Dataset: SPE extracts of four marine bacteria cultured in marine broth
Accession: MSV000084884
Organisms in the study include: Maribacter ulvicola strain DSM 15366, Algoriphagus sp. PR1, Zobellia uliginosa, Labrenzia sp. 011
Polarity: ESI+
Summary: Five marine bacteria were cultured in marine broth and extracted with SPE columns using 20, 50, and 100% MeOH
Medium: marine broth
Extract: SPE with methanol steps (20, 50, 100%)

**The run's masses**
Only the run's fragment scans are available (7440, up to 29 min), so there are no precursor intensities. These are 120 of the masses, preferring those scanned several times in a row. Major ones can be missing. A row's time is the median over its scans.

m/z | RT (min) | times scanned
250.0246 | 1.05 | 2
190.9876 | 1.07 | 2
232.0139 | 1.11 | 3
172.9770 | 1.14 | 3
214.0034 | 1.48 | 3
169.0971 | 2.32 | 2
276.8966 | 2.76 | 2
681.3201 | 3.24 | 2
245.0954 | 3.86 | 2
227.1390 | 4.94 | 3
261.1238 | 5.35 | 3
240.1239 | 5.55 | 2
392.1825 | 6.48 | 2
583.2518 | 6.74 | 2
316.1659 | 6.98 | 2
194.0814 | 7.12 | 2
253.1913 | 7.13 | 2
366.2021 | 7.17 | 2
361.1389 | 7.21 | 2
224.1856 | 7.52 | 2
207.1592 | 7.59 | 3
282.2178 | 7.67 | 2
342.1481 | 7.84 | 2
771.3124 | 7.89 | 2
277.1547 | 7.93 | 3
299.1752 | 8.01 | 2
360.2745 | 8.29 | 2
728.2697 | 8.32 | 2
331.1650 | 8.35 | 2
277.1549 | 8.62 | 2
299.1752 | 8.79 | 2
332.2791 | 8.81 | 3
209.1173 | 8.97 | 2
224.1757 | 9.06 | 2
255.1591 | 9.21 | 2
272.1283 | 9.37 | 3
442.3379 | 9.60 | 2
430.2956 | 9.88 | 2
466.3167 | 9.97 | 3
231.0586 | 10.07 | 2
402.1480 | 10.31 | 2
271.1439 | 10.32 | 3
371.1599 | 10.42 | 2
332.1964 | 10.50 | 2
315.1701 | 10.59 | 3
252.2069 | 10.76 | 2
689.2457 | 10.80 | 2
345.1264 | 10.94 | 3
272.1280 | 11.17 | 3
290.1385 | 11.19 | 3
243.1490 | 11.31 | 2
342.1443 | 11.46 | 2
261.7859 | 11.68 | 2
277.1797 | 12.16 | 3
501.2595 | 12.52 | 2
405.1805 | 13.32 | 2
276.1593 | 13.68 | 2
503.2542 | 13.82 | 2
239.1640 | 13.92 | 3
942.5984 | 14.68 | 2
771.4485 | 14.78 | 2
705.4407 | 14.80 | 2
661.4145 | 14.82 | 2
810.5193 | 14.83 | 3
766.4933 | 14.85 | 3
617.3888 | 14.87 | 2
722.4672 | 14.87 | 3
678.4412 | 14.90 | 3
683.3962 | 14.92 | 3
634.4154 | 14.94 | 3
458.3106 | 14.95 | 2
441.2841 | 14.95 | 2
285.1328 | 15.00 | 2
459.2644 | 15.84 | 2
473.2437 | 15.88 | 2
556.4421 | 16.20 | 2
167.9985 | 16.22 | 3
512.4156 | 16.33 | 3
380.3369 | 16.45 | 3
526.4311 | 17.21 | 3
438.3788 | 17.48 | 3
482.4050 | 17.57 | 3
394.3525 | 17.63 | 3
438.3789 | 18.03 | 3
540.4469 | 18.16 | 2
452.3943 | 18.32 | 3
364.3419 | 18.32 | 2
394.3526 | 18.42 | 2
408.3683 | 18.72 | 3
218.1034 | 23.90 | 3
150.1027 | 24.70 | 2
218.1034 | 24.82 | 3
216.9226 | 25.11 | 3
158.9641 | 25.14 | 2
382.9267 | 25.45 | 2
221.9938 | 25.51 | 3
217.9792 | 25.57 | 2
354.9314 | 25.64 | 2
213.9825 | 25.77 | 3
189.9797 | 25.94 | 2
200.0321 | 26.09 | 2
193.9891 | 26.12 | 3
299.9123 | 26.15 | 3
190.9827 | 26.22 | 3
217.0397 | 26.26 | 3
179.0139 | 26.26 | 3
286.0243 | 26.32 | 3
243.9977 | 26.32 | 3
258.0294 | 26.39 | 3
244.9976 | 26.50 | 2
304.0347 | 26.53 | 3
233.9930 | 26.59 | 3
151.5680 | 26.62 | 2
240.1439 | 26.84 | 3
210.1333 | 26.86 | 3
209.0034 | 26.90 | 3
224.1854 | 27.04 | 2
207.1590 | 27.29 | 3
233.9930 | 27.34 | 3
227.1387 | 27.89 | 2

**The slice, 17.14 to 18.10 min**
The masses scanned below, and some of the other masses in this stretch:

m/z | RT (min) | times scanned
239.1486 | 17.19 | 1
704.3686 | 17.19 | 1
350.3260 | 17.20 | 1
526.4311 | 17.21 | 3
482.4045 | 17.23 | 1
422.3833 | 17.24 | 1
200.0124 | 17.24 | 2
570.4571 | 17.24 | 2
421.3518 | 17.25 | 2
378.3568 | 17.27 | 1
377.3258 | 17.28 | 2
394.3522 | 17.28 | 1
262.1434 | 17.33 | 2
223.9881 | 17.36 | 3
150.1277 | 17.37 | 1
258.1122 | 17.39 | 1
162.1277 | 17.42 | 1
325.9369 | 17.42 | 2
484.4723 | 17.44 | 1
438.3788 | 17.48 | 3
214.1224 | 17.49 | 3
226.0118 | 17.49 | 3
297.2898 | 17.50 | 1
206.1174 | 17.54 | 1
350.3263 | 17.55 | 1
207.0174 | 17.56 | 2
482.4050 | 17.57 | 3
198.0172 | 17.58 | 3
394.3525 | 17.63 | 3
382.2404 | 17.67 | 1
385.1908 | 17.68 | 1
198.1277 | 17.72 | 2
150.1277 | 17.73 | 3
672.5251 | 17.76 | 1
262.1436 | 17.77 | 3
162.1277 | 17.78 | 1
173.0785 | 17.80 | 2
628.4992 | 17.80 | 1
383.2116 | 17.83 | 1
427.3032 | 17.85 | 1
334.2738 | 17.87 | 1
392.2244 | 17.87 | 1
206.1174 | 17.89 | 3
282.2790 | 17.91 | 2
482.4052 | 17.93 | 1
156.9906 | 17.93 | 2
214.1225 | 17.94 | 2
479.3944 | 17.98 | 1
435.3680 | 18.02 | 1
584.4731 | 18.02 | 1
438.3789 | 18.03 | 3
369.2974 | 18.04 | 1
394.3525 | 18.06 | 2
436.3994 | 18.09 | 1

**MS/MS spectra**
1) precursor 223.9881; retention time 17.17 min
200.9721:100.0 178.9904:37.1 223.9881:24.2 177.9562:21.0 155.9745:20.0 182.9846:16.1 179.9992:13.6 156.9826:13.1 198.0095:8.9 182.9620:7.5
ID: Reads as inorganic or metal-containing ion. (p = 0.80)

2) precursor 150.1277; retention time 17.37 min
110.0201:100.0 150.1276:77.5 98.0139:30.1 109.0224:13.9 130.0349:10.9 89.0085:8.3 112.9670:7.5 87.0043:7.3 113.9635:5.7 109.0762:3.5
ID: Ion formula probably C10H16N+. This spectrum alone may not be enough to confirm it. Some main peaks are unassigned, so the spectrum may be mixed.

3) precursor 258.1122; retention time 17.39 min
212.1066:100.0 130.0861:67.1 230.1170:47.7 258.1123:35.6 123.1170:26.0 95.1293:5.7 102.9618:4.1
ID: Composition C15H16NO3+; not identified further. (p = 1.00).
Peaks: 258.1123 C15H16NO3+ precursor; 230.1170 C14H16NO2+ loss of CO; 212.1066 C14H14NO+ loss of CH2O2
Chance of each structure for C15H15NO3 [M+H]+: CC1(C)CCn2cc(C(=O)C(=O)O)c3cccc1c32, p=0.04; tolmetin, Cc1ccc(C(=O)c2ccc(CC(=O)O)n2C)cc1, p=0.04; CC1(C)CCc2cccc3c(C(=O)C(=O)O)cn1c23, p=0.04; not listed, p=0.88

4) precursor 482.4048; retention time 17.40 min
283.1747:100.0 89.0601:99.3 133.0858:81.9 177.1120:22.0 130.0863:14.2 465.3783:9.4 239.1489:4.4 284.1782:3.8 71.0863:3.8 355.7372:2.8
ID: C25H56NO7+; most likely C25H52O7 as [M+NH4]+. No structure assigned. (p = 0.92).
Peaks: 465.3783 C25H53O7+ loss of NH3; 283.1747 C12H27O7+ loss of C13H29N; 239.1489 C10H23O6+
Chance of each structure for C25H52O7 [M+NH4]+: CCCCCCCCCCCCCOCCOCCOCCOCCOCCOCCO, p=0.28; CCCCCCCCCCCC(C)OCCOCCOCCOCCOCCOCCO (in silico), p=0.06; not listed, p=0.66

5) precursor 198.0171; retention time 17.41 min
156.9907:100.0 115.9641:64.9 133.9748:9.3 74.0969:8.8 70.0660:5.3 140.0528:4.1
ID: Unassigned.

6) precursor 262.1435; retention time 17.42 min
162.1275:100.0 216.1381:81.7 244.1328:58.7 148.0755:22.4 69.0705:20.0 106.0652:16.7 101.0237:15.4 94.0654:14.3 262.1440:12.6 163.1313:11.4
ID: C15H20NO3+; most likely C15H19NO3 as [M+H]+. No structure assigned. (p = 0.98).
Peaks: 262.1440 C15H20NO3+ precursor; 244.1328 C15H18NO2+ loss of H2O; 216.1381 C14H18NO+ loss of CH2O2; 162.1275 C11H16N+ loss of C4H4O3; 148.0755 C9H10NO+ loss of C6H10O2; 106.0652 C7H8N+ loss of C8H12O3; 101.0237 C4H5O3+ loss of C11H15N; 94.0654 C6H8N+ loss of C9H12O3; 69.0705 C5H9+ loss of C10H11NO3

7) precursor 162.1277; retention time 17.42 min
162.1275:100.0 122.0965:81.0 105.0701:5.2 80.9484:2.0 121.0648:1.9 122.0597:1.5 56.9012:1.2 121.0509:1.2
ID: Composition C11H16N+; not identified further. (p = 0.99).
Peaks: 162.1275 C11H16N+ precursor; 122.0965 C8H12N+ loss of C3H4; 105.0701 C8H9+ loss of C3H7N

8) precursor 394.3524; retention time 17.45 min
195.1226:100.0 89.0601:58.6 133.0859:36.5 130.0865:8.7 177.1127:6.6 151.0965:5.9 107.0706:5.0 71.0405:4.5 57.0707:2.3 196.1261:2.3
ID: C21H48NO5+; most likely C21H44O5 as [M+NH4]+. No structure assigned. (p = 0.98).
Peaks: 195.1226 C8H19O5+ loss of C13H29N; 151.0965 C6H15O4+; 107.0706 C4H11O3+
Chance of each structure for C21H44O5 [M+NH4]+: 2-[2-[2-(2-tridecoxyethoxy)ethoxy]ethoxy]ethanol, CCCCCCCCCCCCCOCCOCCOCCOCCO, p=0.13; 2-[2-[2-(2-tridecan-7-yloxyethoxy)ethoxy]ethoxy]ethanol, CCCCCCC(CCCCCC)OCCOCCOCCOCCO, p=0.06; CCCCCCCCCCCC(C)OCCOCCOCCOCCO (in silico), p=0.04; not listed, p=0.77

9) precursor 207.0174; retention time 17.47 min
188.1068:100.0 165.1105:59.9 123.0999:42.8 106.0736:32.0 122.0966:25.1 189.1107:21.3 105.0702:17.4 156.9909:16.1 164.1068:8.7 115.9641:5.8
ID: No confident match or formula.

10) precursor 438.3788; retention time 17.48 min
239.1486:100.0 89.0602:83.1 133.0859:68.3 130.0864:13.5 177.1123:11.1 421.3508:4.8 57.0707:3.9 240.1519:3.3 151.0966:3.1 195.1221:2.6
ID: C23H52NO6+; most likely C23H48O6 as [M+NH4]+. No structure assigned. (p = 0.89). Class: Organooxygen compounds.
Peaks: 421.3508 C23H49O6+ loss of NH3; 239.1486 C10H23O6+ loss of C13H29N
Chance of each structure for C23H48O6 [M+NH4]+: 2-[2-[2-[2-(2-tridecoxyethoxy)ethoxy]ethoxy]ethoxy]ethanol, CCCCCCCCCCCCCOCCOCCOCCOCCOCCO, p=0.20; CCCCCCCCCCCC(C)OCCOCCOCCOCCOCCO (in silico), p=0.11; not listed, p=0.69

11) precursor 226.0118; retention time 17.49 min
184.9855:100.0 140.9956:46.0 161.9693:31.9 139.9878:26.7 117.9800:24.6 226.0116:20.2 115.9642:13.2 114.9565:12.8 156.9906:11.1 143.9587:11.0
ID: Reads as inorganic or metal-containing ion. (p = 0.80)

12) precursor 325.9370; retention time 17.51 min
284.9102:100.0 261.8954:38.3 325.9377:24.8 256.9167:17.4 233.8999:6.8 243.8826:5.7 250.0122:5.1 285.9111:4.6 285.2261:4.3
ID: Reads as inorganic or metal-containing ion. (p = 0.80)

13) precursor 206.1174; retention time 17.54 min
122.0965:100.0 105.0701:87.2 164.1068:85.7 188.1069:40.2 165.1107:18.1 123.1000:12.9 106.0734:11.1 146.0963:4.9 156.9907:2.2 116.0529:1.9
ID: C12H16NO2+; most likely C12H15NO2 as [M+H]+. No structure assigned. (p = 0.99).
Peaks: 188.1069 C12H14NO+ loss of H2O; 164.1068 C10H14NO+ loss of C2H2O; 146.0963 C10H12N+ loss of C2H4O2; 122.0965 C8H12N+ loss of C4H4O2; 105.0701 C8H9+ loss of C4H7NO2

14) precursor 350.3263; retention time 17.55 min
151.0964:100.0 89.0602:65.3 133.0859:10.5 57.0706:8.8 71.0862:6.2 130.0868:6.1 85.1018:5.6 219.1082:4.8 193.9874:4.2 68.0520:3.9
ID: [M+NH4]+ of C19H40O4; a weak lead is 2-[2-(2-tridecoxyethoxy)ethoxy]ethanol, CCCCCCCCCCCCCOCCOCCOCCO or something close to it. (p = 0.56). Class: Organooxygen compounds.
Peaks: 151.0964 C6H15O4+ loss of C13H29N; 85.1018 C6H13+; 71.0862 C5H11+; 57.0706 C4H9+

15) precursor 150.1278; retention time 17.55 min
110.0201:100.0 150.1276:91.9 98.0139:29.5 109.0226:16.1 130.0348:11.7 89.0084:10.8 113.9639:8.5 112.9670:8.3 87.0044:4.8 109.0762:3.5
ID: Ion formula probably C10H16N+. This spectrum alone may not be enough to confirm it. Some main peaks are unassigned, so the spectrum may be mixed.

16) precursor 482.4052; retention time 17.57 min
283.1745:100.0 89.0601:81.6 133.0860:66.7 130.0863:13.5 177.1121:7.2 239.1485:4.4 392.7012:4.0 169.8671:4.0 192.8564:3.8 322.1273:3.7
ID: C25H56NO7+; most likely C25H52O7 as [M+NH4]+. No structure assigned. (p = 0.91).
Peaks: 283.1745 C12H27O7+ loss of C13H29N; 239.1485 C10H23O6+
Chance of each structure for C25H52O7 [M+NH4]+: CCCCCCCCCCCCCOCCOCCOCCOCCOCCOCCO, p=0.28; CCCCCCCCCCCC(C)OCCOCCOCCOCCOCCOCCO (in silico), p=0.06; not listed, p=0.66

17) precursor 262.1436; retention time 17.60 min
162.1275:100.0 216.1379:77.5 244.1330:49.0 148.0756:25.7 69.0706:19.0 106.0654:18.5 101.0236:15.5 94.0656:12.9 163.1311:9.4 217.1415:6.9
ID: C15H20NO3+; most likely C15H19NO3 as [M+H]+. No structure assigned. (p = 0.98).
Peaks: 244.1330 C15H18NO2+ loss of H2O; 216.1379 C14H18NO+ loss of CH2O2; 162.1275 C11H16N+ loss of C4H4O3; 148.0756 C9H10NO+ loss of C6H10O2; 106.0654 C7H8N+ loss of C8H12O3; 101.0236 C4H5O3+ loss of C11H15N; 94.0656 C6H8N+ loss of C9H12O3; 69.0706 C5H9+ loss of C10H11NO3

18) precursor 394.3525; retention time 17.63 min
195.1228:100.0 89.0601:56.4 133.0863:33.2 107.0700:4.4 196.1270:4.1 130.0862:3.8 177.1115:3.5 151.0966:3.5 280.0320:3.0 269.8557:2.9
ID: C21H48NO5+; most likely C21H44O5 as [M+NH4]+. No structure assigned. (p = 0.98).
Peaks: 195.1228 C8H19O5+ loss of C13H29N; 107.0700 C4H11O3+
Chance of each structure for C21H44O5 [M+NH4]+: 2-[2-[2-(2-tridecoxyethoxy)ethoxy]ethoxy]ethanol, CCCCCCCCCCCCCOCCOCCOCCOCCO, p=0.13; 2-[2-[2-(2-tridecan-7-yloxyethoxy)ethoxy]ethoxy]ethanol, CCCCCCC(CCCCCC)OCCOCCOCCOCCO, p=0.06; CCCCCCCCCCCC(C)OCCOCCOCCOCCO (in silico), p=0.04; not listed, p=0.77

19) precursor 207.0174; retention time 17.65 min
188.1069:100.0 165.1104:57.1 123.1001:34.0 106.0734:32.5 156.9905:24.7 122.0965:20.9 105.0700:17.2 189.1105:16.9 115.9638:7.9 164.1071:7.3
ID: Not annotated.

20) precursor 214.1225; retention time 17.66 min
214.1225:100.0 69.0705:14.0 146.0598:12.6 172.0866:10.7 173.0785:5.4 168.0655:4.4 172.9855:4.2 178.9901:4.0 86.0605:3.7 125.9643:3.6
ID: Composition C14H16NO+; not identified further. (p = 1.00).
Peaks: 214.1225 C14H16NO+ precursor; 146.0598 C9H8NO+ loss of C5H8; 86.0605 C4H8NO+ loss of C10H8; 69.0705 C5H9+ loss of C9H7NO

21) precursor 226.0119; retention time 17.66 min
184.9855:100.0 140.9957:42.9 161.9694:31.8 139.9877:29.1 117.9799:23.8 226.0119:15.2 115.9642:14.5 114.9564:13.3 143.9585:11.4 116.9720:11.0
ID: Reads as inorganic or metal-containing ion. (p = 0.80)

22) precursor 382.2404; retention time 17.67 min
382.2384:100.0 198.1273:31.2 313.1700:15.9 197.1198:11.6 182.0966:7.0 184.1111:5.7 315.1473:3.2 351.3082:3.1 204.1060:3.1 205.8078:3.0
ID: Formula candidates: C21H36NO3S+, score 0.70. Top candidate: [M+H]+ of C21H35NO3S. If C21H36NO3S+: assigned ions: 204.1060 C9H18NO2S+, 198.1273 C14H16N+, 184.1111 C13H14N+, 182.0966 C13H12N+.

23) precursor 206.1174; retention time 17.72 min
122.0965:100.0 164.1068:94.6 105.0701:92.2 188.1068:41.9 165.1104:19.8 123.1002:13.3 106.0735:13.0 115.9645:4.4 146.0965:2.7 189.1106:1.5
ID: C12H16NO2+; most likely C12H15NO2 as [M+H]+. No structure assigned. (p = 0.99).
Peaks: 188.1068 C12H14NO+ loss of H2O; 164.1068 C10H14NO+ loss of C2H2O; 122.0965 C8H12N+ loss of C4H4O2; 105.0701 C8H9+ loss of C4H7NO2

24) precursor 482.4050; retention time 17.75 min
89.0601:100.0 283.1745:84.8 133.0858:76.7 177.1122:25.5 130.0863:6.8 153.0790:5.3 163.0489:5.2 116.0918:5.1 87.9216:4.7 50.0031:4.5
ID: C25H56NO7+; most likely C25H52O7 as [M+NH4]+. No structure assigned. (p = 0.92).
Peaks: 283.1745 C12H27O7+ loss of C13H29N
Chance of each structure for C25H52O7 [M+NH4]+: CCCCCCCCCCCCCOCCOCCOCCOCCOCCOCCO, p=0.28; CCCCCCCCCCCC(C)OCCOCCOCCOCCOCCOCCO (in silico), p=0.06; not listed, p=0.66

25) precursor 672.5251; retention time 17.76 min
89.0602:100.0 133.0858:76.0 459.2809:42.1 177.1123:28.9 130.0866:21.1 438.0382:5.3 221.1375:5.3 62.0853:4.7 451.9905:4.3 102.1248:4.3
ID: Composition C34H74NO11+; not identified further. (p = 0.98). Class: Organooxygen compounds.
Peaks: 459.2809 C20H43O11+; 221.1375 C10H21O5+; 177.1123 C8H17O4+; 133.0858 C6H13O3+; 89.0602 C4H9O2+

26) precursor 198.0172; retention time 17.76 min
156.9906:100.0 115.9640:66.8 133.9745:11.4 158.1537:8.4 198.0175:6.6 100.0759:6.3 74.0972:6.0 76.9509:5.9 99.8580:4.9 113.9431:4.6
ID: Unknown.

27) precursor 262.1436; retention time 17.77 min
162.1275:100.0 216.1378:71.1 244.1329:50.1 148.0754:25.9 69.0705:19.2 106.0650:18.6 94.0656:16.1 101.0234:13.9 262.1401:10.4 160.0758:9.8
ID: C15H20NO3+; most likely C15H19NO3 as [M+H]+. No structure assigned. (p = 0.98).
Peaks: 244.1329 C15H18NO2+ loss of H2O; 216.1378 C14H18NO+ loss of CH2O2; 162.1275 C11H16N+ loss of C4H4O3; 160.0758 C10H10NO+ loss of C5H10O2; 148.0754 C9H10NO+ loss of C6H10O2; 106.0650 C7H8N+ loss of C8H12O3; 101.0234 C4H5O3+ loss of C11H15N; 94.0656 C6H8N+ loss of C9H12O3; 69.0705 C5H9+ loss of C10H11NO3

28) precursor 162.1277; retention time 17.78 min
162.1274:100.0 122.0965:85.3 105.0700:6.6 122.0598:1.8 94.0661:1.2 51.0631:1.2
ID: Composition C11H16N+; not identified further. (p = 0.99).
Peaks: 162.1274 C11H16N+ precursor; 122.0965 C8H12N+ loss of C3H4; 105.0700 C8H9+ loss of C3H7N

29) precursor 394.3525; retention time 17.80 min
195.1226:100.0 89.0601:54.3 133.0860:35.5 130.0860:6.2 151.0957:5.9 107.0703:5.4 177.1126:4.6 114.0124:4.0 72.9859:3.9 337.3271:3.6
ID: C21H48NO5+; most likely C21H44O5 as [M+NH4]+. No structure assigned. (p = 0.97).
Peaks: 195.1226 C8H19O5+ loss of C13H29N; 151.0957 C6H15O4+; 107.0703 C4H11O3+
Chance of each structure for C21H44O5 [M+NH4]+: 2-[2-[2-(2-tridecoxyethoxy)ethoxy]ethoxy]ethanol, CCCCCCCCCCCCCOCCOCCOCCOCCO, p=0.13; 2-[2-[2-(2-tridecan-7-yloxyethoxy)ethoxy]ethoxy]ethanol, CCCCCCC(CCCCCC)OCCOCCOCCOCCO, p=0.06; CCCCCCCCCCCC(C)OCCOCCOCCOCCO (in silico), p=0.04; not listed, p=0.77

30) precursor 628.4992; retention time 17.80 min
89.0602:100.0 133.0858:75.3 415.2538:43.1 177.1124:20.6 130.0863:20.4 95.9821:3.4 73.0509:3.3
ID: Composition C32H70NO10+; not identified further. (p = 0.96).
Peaks: 415.2538 C18H39O10+; 177.1124 C8H17O4+; 133.0858 C6H13O3+; 89.0602 C4H9O2+

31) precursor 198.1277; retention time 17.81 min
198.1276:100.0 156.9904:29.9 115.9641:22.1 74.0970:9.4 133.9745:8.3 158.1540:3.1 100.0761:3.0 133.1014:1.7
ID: Fragments with one fitting formula: 74.0970 C4H12N+.

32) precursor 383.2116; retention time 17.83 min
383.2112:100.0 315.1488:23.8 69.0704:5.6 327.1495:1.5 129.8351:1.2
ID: C26H27N2O+; most likely C26H26N2O as [M+H]+. No structure assigned. (p = 0.82).
Peaks: 383.2112 C26H27N2O+ precursor; 327.1495 C22H19N2O+ loss of C4H8; 315.1488 C21H19N2O+ loss of C5H8; 69.0704 C5H9+
Chance of each structure for C26H26N2O [M+H]+: 4-[1-cyclopentyl-7-(4-ethylphenyl)indazol-3-yl]phenol, CCc1ccc(-c2cccc3c(-c4ccc(O)cc4)nn(C4CCCC4)c23)cc1, p=0.41; 9-(3,5-dimethylphenyl)-6-piperidin-1-ylxanthen-3-imine, Cc1cc(C)cc(-c2c3ccc(=N)cc-3oc3cc(N4CCCCC4)ccc23)c1, p=0.05; Cc1cc(C=C2C(=O)N(c3ccccc3)c3ccccc32)c(C)n1C1CCCC1, p=0.04; Cc1cc(O)ccc1-c1nn(C2CCCC2)c2c(-c3ccccc3C)cccc12, p=0.04; not listed, p=0.46

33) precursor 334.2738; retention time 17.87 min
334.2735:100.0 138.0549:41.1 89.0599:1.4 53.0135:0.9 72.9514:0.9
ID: Composition C21H36NO2+; not identified further. (p = 0.99).
Peaks: 334.2735 C21H36NO2+ precursor; 138.0549 C7H8NO2+ loss of C14H28

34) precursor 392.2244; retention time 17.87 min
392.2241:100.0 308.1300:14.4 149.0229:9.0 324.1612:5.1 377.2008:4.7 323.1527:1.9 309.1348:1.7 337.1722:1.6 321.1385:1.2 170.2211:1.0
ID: Likely CN(C)c1ccc(P(c2ccc(N(C)C)cc2)c2ccc(N(C)C)cc2)cc1 (C24H30N3P, [M+H]+). (p = 0.70).
Peaks: 392.2241 C24H31N3P+ precursor; 377.2008 C23H28N3P+•; 324.1612 C19H23N3P+ loss of C5H8; 323.1527 C19H22N3P+•; 308.1300 C18H19N3P+ loss of C6H12
Chance of each structure for C24H30N3P [M+H]+: CN(C)c1ccc(P(c2ccc(N(C)C)cc2)c2ccc(N(C)C)cc2)cc1, p=0.70; not listed, p=0.30

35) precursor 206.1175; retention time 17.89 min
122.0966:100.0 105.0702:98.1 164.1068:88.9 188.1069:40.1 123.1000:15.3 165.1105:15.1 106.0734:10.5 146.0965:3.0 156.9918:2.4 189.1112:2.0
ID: C12H16NO2+; most likely C12H15NO2 as [M+H]+. No structure assigned. (p = 0.99).
Peaks: 188.1069 C12H14NO+ loss of H2O; 164.1068 C10H14NO+ loss of C2H2O; 122.0966 C8H12N+ loss of C4H4O2; 105.0702 C8H9+ loss of C4H7NO2

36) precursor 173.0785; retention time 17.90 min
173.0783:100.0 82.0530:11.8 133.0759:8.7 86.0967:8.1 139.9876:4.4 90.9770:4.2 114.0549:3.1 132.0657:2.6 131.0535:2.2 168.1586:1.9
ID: Fragments with one fitting formula: 132.0657 C5H10NO3+, 114.0549 C5H8NO2+.

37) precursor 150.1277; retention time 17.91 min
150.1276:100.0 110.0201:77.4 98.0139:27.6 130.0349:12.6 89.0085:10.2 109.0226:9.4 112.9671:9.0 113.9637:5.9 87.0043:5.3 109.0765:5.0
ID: Ion formula probably C10H16N+. This spectrum alone may not be enough to confirm it. Some main peaks are unassigned, so the spectrum may be mixed.

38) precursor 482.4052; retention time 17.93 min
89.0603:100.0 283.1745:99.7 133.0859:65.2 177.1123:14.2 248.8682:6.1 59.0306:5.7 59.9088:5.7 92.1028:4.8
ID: C25H56NO7+; most likely C25H52O7 as [M+NH4]+. No structure assigned. (p = 0.93).
Peaks: 283.1745 C12H27O7+ loss of C13H29N
Chance of each structure for C25H52O7 [M+NH4]+: CCCCCCCCCCCCCOCCOCCOCCOCCOCCOCCO, p=0.28; CCCCCCCCCCCC(C)OCCOCCOCCOCCOCCOCCO (in silico), p=0.06; not listed, p=0.66

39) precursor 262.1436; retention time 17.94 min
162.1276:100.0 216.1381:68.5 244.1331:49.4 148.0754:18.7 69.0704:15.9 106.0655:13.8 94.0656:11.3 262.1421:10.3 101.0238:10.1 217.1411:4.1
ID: C15H20NO3+; most likely C15H19NO3 as [M+H]+. No structure assigned. (p = 0.98).
Peaks: 262.1421 C15H20NO3+ precursor; 244.1331 C15H18NO2+ loss of H2O; 216.1381 C14H18NO+ loss of CH2O2; 162.1276 C11H16N+ loss of C4H4O3; 148.0754 C9H10NO+ loss of C6H10O2; 106.0655 C7H8N+ loss of C8H12O3; 101.0238 C4H5O3+ loss of C11H15N; 94.0656 C6H8N+ loss of C9H12O3; 69.0704 C5H9+ loss of C10H11NO3

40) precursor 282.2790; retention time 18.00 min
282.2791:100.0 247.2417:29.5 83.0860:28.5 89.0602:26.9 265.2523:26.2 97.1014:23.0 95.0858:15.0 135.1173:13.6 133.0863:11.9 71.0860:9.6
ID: C18H36NO+; most likely C18H35NO as [M+H]+. No structure assigned. (p = 0.95).
Peaks: 282.2791 C18H36NO+ precursor; 265.2523 C18H33O+ loss of NH3; 247.2417 C18H31+ loss of H2O + NH3; 135.1173 C10H15+; 97.1014 C7H13+ loss of C11H23NO; 95.0858 C7H11+ loss of C11H25NO; 83.0860 C6H11+ loss of C12H25NO; 71.0860 C5H11+

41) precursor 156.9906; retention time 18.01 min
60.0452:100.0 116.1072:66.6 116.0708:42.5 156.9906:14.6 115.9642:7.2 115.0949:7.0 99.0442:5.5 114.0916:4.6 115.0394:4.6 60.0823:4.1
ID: Unknown.

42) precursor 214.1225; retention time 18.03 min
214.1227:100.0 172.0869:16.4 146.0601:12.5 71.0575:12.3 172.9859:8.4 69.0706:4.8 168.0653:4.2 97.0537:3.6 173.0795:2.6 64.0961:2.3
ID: Composition C14H16NO+; not identified further.

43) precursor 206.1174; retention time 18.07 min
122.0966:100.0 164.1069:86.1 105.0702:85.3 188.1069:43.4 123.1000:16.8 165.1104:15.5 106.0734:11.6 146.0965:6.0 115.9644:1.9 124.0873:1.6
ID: C12H16NO2+; most likely C12H15NO2 as [M+H]+. No structure assigned. (p = 0.99).
Peaks: 188.1069 C12H14NO+ loss of H2O; 164.1069 C10H14NO+ loss of C2H2O; 146.0965 C10H12N+ loss of C2H4O2; 122.0966 C8H12N+ loss of C4H4O2; 105.0702 C8H9+ loss of C4H7NO2

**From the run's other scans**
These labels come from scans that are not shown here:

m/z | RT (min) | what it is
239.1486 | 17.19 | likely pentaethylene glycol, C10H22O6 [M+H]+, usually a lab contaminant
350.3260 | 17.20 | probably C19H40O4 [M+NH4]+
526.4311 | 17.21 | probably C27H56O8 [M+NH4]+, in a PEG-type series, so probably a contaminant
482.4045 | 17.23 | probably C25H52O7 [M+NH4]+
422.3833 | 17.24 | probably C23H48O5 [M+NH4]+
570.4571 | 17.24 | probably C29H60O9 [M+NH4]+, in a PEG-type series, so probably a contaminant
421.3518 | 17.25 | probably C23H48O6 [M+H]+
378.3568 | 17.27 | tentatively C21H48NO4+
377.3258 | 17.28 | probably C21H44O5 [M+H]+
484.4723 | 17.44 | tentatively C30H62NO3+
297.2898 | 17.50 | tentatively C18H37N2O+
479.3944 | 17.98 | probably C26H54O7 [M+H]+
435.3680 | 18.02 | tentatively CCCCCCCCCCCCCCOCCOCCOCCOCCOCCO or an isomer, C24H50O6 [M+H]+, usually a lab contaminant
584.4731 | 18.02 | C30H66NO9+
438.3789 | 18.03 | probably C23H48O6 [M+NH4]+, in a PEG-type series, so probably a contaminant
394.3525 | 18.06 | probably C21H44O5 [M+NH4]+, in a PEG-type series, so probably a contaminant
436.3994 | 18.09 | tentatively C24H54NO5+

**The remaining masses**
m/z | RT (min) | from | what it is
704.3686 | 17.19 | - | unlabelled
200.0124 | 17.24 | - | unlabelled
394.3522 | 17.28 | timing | probably [M+NH4]+ of the molecule that gives 377.3258 (C21H44O5)
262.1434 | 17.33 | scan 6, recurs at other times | probably C15H19NO3 [M+H]+ (perhaps background, or a peak's tail)
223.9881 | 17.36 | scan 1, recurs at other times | probably an inorganic or metal-containing ion (perhaps background, or a peak's tail)
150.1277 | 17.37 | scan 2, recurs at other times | tentatively C10H16N+ (the spectrum may be mixed) (perhaps background, or a peak's tail)
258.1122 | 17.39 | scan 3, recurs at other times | C15H16NO3+ (perhaps background, or a peak's tail)
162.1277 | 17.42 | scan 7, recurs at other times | C11H16N+ (perhaps background, or a peak's tail)
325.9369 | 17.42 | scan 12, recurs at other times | probably an inorganic or metal-containing ion (perhaps background, or a peak's tail)
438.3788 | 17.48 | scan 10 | probably C23H48O6 [M+NH4]+, in a PEG-type series, so probably a contaminant
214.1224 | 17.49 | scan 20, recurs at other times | C14H16NO+ (perhaps background, or a peak's tail)
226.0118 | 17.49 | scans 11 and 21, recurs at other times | probably an inorganic or metal-containing ion (perhaps background, or a peak's tail)
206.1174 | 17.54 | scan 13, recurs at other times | probably C12H15NO2 [M+H]+ (perhaps background, or a peak's tail)
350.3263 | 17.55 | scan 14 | tentatively 2-[2-(2-tridecoxyethoxy)ethoxy]ethanol or an isomer, C19H40O4 [M+NH4]+, usually a lab contaminant
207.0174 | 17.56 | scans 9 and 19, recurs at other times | unlabelled (perhaps background, or a peak's tail)
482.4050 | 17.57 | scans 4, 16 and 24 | probably C25H52O7 [M+NH4]+, in a PEG-type series, so probably a contaminant
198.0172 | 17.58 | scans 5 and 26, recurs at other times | unlabelled (perhaps background, or a peak's tail)
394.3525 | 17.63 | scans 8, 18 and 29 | probably C21H44O5 [M+NH4]+, in a PEG-type series, so probably a contaminant
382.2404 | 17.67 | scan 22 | unlabelled
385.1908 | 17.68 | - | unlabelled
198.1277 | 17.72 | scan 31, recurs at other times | unlabelled (perhaps background, or a peak's tail)
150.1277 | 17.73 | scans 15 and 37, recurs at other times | tentatively C10H16N+ (the spectrum may be mixed) (perhaps background, or a peak's tail)
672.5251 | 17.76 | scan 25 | C34H74NO11+
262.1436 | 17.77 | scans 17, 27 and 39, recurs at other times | probably C15H19NO3 [M+H]+ (perhaps background, or a peak's tail)
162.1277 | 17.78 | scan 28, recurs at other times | C11H16N+ (perhaps background, or a peak's tail)
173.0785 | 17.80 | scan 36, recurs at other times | unlabelled (perhaps background, or a peak's tail)
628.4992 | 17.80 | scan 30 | C32H70NO10+
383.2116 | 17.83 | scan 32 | probably C26H26N2O [M+H]+
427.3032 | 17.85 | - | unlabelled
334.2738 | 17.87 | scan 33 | C21H36NO2+
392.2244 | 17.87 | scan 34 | likely CN(C)c1ccc(P(c2ccc(N(C)C)cc2)c2ccc(N(C)C)cc2)cc1, C24H30N3P [M+H]+
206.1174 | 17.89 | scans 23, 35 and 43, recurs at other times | probably C12H15NO2 [M+H]+ (perhaps background, or a peak's tail)
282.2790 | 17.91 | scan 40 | probably C18H35NO [M+H]+
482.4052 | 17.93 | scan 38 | probably C25H52O7 [M+NH4]+
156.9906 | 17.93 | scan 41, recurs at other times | unlabelled (perhaps background, or a peak's tail)
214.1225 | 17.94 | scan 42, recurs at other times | probably C14H16NO+ (perhaps background, or a peak's tail)
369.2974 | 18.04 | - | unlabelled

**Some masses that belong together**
- At 17.28 min, 2 masses probably come from one molecule, C21H44O5: 377.3258 [M+H]+ and 394.3522 [M+NH4]+.